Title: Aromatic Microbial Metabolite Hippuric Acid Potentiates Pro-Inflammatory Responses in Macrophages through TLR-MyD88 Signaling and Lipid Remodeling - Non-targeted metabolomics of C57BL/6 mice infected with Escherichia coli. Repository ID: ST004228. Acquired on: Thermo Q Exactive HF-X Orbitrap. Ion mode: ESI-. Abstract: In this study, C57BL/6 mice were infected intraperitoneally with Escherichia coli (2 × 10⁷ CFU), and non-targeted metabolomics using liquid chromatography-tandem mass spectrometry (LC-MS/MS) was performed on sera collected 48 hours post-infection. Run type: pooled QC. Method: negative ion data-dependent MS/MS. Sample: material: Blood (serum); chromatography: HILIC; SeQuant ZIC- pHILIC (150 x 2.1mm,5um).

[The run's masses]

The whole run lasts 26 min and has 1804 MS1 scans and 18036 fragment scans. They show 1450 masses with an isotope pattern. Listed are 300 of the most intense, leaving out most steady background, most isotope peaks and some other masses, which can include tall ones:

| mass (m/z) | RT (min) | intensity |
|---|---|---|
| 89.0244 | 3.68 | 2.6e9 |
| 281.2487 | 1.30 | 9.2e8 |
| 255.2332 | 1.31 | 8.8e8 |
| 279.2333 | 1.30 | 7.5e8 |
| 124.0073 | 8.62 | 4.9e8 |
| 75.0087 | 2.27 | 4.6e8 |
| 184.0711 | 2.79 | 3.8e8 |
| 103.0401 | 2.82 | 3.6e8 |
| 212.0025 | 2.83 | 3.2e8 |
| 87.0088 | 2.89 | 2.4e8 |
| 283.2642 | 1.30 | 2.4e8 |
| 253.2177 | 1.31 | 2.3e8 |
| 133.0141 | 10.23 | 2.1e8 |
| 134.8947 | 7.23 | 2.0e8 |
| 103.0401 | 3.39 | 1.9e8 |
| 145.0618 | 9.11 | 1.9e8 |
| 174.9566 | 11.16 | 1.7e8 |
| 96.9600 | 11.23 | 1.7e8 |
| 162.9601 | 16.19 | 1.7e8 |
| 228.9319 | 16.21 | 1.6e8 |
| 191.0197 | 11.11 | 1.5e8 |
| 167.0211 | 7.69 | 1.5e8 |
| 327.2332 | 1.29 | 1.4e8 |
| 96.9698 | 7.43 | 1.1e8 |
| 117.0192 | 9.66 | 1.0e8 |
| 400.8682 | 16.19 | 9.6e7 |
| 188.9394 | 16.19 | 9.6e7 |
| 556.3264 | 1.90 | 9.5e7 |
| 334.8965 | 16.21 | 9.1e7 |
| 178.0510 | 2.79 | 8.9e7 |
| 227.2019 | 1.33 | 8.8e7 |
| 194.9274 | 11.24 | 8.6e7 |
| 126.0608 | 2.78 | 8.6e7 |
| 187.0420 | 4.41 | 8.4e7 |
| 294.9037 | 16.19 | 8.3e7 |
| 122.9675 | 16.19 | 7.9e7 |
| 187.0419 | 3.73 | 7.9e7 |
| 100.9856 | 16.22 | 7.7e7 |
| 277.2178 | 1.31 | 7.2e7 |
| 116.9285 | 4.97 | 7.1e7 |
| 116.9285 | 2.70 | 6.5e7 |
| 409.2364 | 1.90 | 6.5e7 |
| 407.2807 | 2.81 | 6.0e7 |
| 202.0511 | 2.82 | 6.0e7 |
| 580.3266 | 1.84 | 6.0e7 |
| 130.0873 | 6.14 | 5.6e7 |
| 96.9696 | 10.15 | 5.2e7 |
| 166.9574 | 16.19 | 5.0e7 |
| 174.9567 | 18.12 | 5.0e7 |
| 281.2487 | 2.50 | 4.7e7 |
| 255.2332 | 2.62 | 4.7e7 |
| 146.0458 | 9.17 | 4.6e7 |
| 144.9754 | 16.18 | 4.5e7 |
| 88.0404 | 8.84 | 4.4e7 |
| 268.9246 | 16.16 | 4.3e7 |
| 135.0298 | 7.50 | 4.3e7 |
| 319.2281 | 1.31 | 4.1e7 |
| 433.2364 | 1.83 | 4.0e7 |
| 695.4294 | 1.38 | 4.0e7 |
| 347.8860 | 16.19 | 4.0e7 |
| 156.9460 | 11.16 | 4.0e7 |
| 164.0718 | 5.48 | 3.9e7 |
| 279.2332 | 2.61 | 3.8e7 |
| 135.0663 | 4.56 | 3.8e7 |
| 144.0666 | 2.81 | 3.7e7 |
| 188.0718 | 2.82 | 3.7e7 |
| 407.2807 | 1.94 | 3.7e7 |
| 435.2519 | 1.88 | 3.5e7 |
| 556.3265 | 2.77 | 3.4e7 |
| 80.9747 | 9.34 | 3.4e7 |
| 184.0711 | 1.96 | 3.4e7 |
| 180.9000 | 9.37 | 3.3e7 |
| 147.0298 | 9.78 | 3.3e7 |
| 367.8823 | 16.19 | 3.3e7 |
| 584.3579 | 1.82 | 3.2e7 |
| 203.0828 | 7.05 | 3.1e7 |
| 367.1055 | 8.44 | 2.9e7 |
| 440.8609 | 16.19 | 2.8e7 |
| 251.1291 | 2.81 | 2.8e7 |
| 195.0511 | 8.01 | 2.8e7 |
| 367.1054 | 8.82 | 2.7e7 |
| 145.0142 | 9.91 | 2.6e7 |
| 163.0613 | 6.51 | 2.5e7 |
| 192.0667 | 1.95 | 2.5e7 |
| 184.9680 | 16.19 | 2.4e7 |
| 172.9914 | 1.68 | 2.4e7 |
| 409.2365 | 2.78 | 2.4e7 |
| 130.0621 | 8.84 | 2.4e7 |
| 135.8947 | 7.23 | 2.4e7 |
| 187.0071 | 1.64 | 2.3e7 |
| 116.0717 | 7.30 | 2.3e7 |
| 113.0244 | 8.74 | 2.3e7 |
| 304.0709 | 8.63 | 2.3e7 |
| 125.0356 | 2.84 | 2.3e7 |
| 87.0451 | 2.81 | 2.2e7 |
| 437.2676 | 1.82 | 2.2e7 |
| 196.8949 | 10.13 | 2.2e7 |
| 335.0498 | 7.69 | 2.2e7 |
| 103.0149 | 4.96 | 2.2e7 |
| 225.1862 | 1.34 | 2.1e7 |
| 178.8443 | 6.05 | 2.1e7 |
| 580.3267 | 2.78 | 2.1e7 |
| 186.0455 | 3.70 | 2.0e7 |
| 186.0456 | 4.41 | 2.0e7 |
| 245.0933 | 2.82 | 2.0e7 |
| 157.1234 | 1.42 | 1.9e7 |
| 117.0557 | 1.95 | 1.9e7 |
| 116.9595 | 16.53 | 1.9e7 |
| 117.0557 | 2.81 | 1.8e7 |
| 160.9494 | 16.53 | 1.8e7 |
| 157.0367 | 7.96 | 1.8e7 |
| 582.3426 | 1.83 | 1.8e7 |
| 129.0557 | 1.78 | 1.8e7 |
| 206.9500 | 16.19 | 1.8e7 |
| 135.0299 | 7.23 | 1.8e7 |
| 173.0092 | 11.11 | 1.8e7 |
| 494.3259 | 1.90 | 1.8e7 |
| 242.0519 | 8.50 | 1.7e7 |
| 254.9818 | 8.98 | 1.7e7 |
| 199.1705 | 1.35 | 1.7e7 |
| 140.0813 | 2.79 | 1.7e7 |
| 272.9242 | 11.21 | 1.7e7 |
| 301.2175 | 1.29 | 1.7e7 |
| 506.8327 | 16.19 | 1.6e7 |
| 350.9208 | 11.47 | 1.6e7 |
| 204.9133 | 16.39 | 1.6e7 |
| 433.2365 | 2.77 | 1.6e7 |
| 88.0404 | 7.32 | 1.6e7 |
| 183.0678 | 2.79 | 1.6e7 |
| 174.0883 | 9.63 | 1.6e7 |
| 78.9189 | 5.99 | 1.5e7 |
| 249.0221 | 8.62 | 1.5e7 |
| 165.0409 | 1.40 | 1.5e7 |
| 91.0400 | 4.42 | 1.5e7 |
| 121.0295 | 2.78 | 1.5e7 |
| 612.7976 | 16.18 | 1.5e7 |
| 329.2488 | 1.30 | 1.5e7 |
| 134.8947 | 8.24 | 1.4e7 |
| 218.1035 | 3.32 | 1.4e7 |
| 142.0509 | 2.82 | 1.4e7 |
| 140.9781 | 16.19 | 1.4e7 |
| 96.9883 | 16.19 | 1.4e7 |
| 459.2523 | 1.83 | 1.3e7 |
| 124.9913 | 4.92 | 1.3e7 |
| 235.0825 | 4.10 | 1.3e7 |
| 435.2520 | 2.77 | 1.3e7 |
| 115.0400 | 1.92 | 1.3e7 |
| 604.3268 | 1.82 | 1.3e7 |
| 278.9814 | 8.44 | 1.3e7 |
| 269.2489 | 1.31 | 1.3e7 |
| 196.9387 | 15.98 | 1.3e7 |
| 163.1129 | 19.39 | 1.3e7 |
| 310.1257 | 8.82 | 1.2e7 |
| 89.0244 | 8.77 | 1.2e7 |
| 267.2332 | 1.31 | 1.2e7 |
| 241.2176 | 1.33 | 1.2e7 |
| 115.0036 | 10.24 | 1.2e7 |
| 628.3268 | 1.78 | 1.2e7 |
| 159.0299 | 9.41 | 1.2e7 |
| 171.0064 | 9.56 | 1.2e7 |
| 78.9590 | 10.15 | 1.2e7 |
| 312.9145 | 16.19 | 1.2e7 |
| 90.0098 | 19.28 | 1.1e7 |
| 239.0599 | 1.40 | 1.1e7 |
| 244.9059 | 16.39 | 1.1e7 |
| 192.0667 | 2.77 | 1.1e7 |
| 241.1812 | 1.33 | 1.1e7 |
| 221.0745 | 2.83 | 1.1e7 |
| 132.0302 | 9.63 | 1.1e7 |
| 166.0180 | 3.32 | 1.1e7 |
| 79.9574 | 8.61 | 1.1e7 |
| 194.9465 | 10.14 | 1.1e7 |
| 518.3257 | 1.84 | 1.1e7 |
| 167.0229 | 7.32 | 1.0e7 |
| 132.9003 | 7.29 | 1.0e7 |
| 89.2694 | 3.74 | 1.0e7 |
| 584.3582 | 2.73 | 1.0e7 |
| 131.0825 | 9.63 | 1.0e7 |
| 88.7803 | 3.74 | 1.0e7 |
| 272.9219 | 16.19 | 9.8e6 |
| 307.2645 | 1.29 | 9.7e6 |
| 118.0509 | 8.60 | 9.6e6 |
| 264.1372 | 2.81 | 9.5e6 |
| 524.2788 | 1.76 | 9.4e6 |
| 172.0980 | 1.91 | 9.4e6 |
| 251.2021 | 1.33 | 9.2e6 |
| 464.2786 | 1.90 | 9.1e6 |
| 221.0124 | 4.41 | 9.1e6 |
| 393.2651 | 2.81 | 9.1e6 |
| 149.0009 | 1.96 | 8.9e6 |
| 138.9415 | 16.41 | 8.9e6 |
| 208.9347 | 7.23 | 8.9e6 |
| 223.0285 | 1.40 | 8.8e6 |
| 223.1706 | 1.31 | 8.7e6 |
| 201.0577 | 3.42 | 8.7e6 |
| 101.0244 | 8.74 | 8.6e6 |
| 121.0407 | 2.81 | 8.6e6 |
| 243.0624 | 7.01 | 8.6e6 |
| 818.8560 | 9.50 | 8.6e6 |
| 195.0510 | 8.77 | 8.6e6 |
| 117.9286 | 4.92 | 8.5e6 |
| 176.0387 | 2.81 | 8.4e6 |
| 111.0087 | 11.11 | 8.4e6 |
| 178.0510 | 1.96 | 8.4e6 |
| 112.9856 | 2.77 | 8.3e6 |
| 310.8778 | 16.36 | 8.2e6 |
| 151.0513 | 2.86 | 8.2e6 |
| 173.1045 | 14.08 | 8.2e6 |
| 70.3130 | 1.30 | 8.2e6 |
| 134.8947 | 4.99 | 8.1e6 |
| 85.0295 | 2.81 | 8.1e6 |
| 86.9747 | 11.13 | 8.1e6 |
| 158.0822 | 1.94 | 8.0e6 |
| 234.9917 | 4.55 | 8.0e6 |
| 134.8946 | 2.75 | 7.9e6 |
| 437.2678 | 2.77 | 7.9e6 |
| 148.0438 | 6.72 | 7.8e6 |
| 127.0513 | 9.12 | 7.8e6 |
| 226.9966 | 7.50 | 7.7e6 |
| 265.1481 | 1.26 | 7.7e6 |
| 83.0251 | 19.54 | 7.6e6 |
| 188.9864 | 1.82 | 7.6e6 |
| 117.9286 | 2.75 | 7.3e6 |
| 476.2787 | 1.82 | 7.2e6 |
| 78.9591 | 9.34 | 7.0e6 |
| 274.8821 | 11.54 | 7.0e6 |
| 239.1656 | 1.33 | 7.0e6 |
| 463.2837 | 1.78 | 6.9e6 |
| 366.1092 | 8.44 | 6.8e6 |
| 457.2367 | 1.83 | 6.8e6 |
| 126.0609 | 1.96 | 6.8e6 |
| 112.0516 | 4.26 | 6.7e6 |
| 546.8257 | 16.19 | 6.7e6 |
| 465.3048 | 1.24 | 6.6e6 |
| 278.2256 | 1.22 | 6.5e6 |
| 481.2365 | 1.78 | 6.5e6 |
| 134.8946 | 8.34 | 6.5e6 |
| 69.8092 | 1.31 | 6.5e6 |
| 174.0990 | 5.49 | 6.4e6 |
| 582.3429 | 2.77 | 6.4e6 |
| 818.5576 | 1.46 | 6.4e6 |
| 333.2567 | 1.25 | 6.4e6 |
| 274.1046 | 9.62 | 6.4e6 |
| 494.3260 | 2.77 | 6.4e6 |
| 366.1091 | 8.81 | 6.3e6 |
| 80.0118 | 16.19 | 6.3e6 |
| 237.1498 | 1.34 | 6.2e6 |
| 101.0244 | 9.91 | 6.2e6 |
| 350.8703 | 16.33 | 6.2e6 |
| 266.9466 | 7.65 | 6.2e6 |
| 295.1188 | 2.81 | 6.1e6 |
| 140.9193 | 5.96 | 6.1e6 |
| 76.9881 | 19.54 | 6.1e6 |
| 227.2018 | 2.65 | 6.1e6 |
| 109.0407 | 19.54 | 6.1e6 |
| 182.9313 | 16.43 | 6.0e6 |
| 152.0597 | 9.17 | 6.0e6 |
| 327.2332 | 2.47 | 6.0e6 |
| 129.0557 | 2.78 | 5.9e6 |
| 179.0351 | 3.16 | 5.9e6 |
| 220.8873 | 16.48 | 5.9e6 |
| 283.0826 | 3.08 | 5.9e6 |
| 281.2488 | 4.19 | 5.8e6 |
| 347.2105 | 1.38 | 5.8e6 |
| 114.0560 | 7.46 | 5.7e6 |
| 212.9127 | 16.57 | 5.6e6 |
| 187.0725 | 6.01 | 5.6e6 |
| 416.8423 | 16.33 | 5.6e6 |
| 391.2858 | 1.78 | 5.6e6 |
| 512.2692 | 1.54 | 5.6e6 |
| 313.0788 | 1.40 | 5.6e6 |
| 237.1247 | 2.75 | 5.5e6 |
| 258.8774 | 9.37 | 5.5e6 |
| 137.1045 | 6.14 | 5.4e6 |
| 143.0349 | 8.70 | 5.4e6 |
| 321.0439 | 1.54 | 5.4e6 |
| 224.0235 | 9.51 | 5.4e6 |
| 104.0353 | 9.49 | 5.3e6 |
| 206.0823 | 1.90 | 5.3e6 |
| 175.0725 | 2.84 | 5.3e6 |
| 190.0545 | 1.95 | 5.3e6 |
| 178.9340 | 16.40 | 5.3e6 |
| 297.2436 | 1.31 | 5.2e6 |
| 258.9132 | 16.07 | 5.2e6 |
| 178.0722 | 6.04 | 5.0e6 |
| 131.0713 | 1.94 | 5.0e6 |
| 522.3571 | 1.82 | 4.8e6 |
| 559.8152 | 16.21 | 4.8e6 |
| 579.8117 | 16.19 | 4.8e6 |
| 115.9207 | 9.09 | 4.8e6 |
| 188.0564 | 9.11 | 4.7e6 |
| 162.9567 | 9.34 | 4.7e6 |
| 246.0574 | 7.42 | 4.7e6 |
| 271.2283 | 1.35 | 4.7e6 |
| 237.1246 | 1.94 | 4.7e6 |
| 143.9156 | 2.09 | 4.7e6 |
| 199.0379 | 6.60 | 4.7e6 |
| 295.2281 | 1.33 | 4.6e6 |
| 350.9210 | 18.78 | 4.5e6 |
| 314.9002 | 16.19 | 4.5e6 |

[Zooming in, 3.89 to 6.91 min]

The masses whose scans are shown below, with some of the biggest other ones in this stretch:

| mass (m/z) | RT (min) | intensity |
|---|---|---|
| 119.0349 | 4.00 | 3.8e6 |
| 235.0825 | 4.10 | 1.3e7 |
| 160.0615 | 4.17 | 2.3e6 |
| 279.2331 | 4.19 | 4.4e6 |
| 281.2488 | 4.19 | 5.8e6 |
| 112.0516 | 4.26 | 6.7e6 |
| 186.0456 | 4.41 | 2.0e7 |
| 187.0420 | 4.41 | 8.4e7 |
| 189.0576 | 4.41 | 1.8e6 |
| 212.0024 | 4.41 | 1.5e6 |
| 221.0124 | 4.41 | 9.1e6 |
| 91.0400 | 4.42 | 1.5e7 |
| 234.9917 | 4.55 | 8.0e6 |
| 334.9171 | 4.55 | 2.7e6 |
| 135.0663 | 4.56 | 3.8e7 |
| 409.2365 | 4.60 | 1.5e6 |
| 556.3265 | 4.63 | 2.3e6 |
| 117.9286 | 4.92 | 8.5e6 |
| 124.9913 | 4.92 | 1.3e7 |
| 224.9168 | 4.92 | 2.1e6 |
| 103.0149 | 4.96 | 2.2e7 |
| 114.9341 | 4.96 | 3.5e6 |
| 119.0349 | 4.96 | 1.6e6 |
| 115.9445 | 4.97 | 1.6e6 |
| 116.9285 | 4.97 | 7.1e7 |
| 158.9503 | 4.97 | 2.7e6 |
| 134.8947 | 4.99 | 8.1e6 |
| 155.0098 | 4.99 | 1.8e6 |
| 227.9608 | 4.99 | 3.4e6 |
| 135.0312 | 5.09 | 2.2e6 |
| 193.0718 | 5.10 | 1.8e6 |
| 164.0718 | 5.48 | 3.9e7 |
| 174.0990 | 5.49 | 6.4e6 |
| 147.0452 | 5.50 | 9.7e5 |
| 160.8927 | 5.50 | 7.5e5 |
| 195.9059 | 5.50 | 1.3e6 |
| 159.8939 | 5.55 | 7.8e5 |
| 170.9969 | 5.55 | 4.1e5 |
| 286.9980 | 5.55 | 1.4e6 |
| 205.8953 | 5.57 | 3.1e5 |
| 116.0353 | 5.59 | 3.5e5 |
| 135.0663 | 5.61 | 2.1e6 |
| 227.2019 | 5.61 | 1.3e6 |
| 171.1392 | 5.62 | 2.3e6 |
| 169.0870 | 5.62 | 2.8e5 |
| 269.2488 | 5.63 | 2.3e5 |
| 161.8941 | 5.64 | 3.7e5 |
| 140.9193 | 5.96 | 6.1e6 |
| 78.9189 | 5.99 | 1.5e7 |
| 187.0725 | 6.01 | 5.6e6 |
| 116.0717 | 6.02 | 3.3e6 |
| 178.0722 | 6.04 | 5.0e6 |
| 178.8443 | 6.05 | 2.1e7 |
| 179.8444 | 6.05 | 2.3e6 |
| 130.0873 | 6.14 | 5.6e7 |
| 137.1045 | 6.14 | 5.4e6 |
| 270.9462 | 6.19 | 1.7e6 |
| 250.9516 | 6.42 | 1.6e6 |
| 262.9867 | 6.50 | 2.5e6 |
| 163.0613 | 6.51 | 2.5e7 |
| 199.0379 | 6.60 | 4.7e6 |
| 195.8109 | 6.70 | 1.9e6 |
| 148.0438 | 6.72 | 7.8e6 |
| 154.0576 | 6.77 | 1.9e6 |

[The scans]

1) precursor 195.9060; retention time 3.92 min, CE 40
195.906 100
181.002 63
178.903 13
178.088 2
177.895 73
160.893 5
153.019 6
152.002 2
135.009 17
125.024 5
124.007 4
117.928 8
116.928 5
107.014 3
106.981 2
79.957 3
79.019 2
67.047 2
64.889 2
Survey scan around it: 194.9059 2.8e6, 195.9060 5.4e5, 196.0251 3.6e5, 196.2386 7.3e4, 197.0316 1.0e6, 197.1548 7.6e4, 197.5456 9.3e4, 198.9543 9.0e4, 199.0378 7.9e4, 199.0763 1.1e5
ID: Neutral losses: H2O to 177.895. No formula scored well. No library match.

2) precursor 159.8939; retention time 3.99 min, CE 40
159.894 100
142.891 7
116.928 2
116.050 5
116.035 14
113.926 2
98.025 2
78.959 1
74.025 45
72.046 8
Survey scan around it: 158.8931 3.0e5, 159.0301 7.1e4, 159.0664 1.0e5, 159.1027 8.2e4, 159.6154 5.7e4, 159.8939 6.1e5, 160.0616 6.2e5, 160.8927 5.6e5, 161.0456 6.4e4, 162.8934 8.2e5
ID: No formula scored well. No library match. The spectrum may be mixed.

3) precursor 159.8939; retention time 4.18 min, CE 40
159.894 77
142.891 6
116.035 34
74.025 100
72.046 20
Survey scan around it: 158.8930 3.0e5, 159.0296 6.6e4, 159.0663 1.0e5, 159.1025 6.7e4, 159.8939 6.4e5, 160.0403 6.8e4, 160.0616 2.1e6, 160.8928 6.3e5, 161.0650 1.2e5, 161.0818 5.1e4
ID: No formula scored well. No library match. The spectrum may be mixed.

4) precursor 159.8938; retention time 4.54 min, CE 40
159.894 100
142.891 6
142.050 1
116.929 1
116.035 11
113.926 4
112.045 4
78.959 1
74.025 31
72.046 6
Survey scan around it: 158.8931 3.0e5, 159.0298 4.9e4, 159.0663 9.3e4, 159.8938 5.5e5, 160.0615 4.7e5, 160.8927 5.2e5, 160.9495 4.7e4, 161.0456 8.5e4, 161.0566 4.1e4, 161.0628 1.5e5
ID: No formula scored well. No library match.

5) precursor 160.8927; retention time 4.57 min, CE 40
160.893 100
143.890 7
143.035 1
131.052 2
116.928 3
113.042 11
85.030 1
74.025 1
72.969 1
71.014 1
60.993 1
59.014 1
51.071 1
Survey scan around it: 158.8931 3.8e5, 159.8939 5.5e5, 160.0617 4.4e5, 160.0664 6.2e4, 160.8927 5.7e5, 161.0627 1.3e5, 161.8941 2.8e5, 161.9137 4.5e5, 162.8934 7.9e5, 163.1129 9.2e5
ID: No formula scored well. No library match.

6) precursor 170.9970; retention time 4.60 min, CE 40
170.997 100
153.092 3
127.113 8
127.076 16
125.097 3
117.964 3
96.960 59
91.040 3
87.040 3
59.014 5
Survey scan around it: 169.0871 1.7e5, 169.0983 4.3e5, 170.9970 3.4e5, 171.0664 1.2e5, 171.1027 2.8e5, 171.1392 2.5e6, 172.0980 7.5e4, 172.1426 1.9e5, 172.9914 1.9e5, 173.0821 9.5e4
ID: Ion formula C3H7O6S-; adduct and structure open. (p = 0.91). Class: Organic sulfuric acids and derivatives.
Assigned peaks:
- 170.997 precursor
- 96.960 HO4S- (C3H6O2 lost)
- 91.040 C3H7O3- (SO3 lost)
- 59.014 C2H3O2-

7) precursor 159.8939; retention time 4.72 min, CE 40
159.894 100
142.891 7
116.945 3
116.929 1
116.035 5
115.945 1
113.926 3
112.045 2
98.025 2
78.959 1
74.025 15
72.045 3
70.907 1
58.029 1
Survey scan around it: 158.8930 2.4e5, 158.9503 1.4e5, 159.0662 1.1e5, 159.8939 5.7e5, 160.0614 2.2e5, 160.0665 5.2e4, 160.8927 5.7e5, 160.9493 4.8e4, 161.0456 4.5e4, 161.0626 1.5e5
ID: No formula scored well. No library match.

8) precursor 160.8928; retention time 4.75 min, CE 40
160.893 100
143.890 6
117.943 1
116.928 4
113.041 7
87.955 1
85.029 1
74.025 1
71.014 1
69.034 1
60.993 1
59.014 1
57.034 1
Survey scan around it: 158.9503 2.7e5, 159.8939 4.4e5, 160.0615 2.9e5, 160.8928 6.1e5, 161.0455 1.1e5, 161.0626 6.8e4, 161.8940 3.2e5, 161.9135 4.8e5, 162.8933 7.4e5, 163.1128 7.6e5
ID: No formula scored well. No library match.

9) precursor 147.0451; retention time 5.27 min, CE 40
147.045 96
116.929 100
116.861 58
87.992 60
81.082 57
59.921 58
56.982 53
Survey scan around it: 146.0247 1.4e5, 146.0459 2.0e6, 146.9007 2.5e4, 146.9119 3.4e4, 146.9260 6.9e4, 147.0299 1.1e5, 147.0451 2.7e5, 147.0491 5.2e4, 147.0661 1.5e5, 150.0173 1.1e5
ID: Best ion formula, uncertain: C9H7O2-. Some main peaks are unassigned, so the spectrum may be mixed. The spectrum may be mixed.

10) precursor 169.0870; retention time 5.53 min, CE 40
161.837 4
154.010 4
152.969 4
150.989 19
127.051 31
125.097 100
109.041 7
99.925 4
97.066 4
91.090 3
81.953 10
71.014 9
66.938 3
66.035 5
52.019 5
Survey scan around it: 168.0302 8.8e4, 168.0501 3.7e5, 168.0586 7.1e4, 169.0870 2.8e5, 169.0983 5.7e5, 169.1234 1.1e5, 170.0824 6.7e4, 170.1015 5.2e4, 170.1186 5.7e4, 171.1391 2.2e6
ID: Best ion formula, uncertain: C9H13O3-. The call may need more than this one scan. (p = 0.84) The spectrum may be mixed.
Assigned peaks:
- 125.097 C8H13O- (CO2 lost)
- 71.014 C3H3O2- (C6H10O lost)

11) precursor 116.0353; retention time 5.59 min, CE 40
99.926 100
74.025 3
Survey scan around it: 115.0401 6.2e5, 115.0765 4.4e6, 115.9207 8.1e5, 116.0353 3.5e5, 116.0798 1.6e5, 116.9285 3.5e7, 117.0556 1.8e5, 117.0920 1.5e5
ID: Best ion formula, uncertain: C4H6NO3-. Some main peaks are unassigned, so the spectrum may be mixed. The spectrum may be mixed.

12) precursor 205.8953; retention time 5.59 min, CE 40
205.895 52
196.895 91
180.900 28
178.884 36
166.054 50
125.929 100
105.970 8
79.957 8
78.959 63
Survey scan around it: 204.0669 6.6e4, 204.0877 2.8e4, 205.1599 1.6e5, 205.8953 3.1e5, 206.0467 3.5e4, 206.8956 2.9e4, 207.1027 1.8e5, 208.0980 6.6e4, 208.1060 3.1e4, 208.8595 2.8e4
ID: Likely inorganic or metal-containing ion. (p = 0.80)

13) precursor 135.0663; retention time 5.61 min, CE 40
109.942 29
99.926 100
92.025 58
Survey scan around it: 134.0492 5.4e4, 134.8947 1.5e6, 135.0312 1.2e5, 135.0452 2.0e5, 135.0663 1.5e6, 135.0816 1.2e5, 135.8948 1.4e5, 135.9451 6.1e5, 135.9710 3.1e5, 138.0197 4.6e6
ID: Best ion formula, uncertain: C5H11O4-. The spectrum may be mixed.

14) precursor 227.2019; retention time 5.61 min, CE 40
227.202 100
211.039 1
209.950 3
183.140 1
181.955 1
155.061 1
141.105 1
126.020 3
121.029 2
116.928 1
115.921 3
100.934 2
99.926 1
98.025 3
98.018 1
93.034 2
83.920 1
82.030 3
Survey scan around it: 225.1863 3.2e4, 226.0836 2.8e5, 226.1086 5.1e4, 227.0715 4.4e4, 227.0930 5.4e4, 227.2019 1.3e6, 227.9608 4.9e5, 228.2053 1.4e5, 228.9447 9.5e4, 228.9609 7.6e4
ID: C14H27O2-; most likely C14H28O2 as [M-H]-. No structure assigned.

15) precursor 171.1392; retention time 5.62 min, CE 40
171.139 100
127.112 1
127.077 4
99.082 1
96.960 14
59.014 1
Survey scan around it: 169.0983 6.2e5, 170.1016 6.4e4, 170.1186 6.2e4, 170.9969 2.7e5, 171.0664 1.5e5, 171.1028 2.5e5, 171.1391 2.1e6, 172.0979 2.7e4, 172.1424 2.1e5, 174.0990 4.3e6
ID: C10H19O2-; most likely C10H20O2 as [M-H]-. No structure assigned.

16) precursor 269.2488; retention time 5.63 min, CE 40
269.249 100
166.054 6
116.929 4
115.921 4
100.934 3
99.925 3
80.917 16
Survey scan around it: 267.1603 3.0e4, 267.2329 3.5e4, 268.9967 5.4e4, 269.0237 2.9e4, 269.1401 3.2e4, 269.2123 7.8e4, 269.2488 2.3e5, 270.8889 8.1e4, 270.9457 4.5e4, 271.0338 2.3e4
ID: Best ion formula, uncertain: C17H33O2-.

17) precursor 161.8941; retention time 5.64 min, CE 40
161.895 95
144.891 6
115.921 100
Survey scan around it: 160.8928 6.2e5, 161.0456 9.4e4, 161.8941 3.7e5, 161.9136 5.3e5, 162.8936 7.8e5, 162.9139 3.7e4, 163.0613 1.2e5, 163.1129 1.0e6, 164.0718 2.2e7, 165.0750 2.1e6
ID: Likely inorganic or metal-containing ion. (p = 0.80) The spectrum may be mixed.

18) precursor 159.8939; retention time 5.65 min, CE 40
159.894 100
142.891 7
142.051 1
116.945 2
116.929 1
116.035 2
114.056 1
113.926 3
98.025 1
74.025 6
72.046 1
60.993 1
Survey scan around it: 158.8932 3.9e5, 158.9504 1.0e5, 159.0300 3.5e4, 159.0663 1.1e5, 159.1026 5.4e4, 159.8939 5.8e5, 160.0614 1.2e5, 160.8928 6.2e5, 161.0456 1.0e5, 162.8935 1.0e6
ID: No formula scored well. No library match.

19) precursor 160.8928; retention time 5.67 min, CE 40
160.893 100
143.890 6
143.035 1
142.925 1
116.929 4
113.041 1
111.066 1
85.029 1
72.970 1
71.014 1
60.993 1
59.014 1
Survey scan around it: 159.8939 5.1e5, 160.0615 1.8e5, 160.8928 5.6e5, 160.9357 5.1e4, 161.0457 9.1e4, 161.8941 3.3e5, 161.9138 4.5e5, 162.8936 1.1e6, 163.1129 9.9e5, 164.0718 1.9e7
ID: No formula scored well. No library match.

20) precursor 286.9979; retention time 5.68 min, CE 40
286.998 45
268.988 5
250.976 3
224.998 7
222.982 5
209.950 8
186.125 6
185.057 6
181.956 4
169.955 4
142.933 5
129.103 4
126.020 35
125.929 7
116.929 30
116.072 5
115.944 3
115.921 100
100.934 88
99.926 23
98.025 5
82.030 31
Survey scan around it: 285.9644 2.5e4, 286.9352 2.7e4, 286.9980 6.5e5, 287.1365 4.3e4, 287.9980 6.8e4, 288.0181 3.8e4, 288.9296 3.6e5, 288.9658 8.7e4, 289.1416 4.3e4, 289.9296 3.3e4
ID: No formula scored well. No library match.

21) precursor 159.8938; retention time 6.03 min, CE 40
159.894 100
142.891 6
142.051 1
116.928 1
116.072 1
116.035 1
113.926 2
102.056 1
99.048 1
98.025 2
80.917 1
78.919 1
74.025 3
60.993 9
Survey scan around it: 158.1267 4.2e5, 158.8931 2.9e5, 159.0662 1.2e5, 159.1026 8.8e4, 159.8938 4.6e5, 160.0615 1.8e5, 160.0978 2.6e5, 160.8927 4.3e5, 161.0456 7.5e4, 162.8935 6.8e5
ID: No formula scored well. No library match.

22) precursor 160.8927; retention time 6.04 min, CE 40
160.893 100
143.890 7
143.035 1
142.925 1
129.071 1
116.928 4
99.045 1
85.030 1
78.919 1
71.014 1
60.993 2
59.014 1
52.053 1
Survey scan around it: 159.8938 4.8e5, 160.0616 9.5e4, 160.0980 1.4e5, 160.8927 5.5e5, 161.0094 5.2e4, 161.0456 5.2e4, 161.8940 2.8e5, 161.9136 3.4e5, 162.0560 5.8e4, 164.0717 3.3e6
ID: No formula scored well. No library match.

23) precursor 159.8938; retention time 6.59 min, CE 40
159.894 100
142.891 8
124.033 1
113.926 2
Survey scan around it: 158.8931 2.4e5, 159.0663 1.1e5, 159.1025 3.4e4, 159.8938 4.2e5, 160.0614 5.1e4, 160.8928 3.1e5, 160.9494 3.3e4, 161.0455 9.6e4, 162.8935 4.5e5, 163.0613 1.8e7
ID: Likely inorganic or metal-containing ion. A better scan would help confirm this. (p = 0.78)

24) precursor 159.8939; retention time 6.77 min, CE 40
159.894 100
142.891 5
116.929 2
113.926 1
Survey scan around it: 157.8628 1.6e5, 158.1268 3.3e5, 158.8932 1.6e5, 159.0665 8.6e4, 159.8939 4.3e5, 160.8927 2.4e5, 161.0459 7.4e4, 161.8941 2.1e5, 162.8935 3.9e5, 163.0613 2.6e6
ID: Likely inorganic or metal-containing ion. (p = 0.80)

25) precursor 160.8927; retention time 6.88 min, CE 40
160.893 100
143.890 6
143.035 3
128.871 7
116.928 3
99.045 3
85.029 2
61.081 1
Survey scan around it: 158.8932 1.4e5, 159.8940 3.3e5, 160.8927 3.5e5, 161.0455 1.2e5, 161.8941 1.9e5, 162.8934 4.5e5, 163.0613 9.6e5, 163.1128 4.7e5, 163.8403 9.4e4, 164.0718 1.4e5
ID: No formula scored well. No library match.

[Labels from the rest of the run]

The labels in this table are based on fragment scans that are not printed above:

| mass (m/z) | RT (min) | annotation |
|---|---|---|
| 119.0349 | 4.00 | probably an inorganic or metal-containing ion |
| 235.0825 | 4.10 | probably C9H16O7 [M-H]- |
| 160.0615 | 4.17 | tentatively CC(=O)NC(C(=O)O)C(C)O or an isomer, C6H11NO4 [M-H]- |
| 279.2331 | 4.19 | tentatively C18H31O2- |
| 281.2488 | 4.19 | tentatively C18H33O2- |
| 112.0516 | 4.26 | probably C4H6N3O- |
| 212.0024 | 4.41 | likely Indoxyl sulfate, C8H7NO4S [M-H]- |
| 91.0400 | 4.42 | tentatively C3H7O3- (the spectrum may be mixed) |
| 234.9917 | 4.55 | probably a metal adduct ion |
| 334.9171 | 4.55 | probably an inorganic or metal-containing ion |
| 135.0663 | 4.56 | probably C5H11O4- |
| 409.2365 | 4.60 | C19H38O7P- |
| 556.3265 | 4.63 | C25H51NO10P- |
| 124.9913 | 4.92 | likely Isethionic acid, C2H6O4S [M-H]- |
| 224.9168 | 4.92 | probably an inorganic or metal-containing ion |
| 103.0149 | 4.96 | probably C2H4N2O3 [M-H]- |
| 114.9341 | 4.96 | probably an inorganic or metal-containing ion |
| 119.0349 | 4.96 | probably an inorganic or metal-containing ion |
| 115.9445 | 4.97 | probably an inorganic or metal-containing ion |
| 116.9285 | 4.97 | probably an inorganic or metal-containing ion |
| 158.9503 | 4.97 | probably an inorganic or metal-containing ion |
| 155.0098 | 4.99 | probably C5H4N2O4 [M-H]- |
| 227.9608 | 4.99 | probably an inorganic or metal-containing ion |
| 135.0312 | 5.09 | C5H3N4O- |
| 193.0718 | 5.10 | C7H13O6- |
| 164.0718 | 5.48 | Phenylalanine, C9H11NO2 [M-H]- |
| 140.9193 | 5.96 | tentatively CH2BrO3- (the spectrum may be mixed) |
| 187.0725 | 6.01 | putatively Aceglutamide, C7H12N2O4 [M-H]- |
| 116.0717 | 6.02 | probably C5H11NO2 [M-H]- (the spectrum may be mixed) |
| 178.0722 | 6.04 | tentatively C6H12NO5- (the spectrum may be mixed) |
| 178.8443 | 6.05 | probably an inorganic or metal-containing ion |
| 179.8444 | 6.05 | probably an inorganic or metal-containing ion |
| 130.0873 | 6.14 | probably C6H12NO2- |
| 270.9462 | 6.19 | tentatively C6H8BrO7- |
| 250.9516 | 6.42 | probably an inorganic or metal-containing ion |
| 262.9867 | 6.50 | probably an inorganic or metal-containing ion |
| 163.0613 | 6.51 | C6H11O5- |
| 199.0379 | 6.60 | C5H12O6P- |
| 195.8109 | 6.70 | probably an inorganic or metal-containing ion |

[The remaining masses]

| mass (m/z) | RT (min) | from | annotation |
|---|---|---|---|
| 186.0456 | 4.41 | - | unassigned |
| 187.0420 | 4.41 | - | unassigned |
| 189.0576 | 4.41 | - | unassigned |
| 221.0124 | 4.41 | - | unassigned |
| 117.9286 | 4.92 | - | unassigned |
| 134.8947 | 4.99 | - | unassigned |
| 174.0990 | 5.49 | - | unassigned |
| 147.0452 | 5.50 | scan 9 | tentatively C9H7O2- (the spectrum may be mixed) |
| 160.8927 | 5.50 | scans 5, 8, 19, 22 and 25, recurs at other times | unassigned (perhaps background, or a peak's tail) |
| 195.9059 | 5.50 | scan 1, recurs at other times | unassigned (perhaps background, or a peak's tail) |
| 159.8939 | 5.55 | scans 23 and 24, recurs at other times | probably an inorganic or metal-containing ion (perhaps background, or a peak's tail) |
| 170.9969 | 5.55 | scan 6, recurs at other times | C3H7O6S- (perhaps background, or a peak's tail) |
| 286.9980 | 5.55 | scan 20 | unassigned |
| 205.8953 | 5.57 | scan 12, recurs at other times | probably an inorganic or metal-containing ion (perhaps background, or a peak's tail) |
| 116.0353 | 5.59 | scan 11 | tentatively C4H6NO3- (the spectrum may be mixed) |
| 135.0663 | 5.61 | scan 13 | tentatively C5H11O4- (the spectrum may be mixed) |
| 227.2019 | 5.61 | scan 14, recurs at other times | probably C14H28O2 [M-H]- (perhaps background, or a peak's tail) |
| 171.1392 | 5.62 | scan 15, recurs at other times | probably C10H20O2 [M-H]- (perhaps background, or a peak's tail) |
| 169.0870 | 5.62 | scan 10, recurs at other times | tentatively C9H13O3- (the spectrum may be mixed) (perhaps background, or a peak's tail) |
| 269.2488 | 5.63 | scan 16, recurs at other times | tentatively C17H33O2- (perhaps background, or a peak's tail) |
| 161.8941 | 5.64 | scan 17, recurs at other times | probably an inorganic or metal-containing ion (perhaps background, or a peak's tail) |
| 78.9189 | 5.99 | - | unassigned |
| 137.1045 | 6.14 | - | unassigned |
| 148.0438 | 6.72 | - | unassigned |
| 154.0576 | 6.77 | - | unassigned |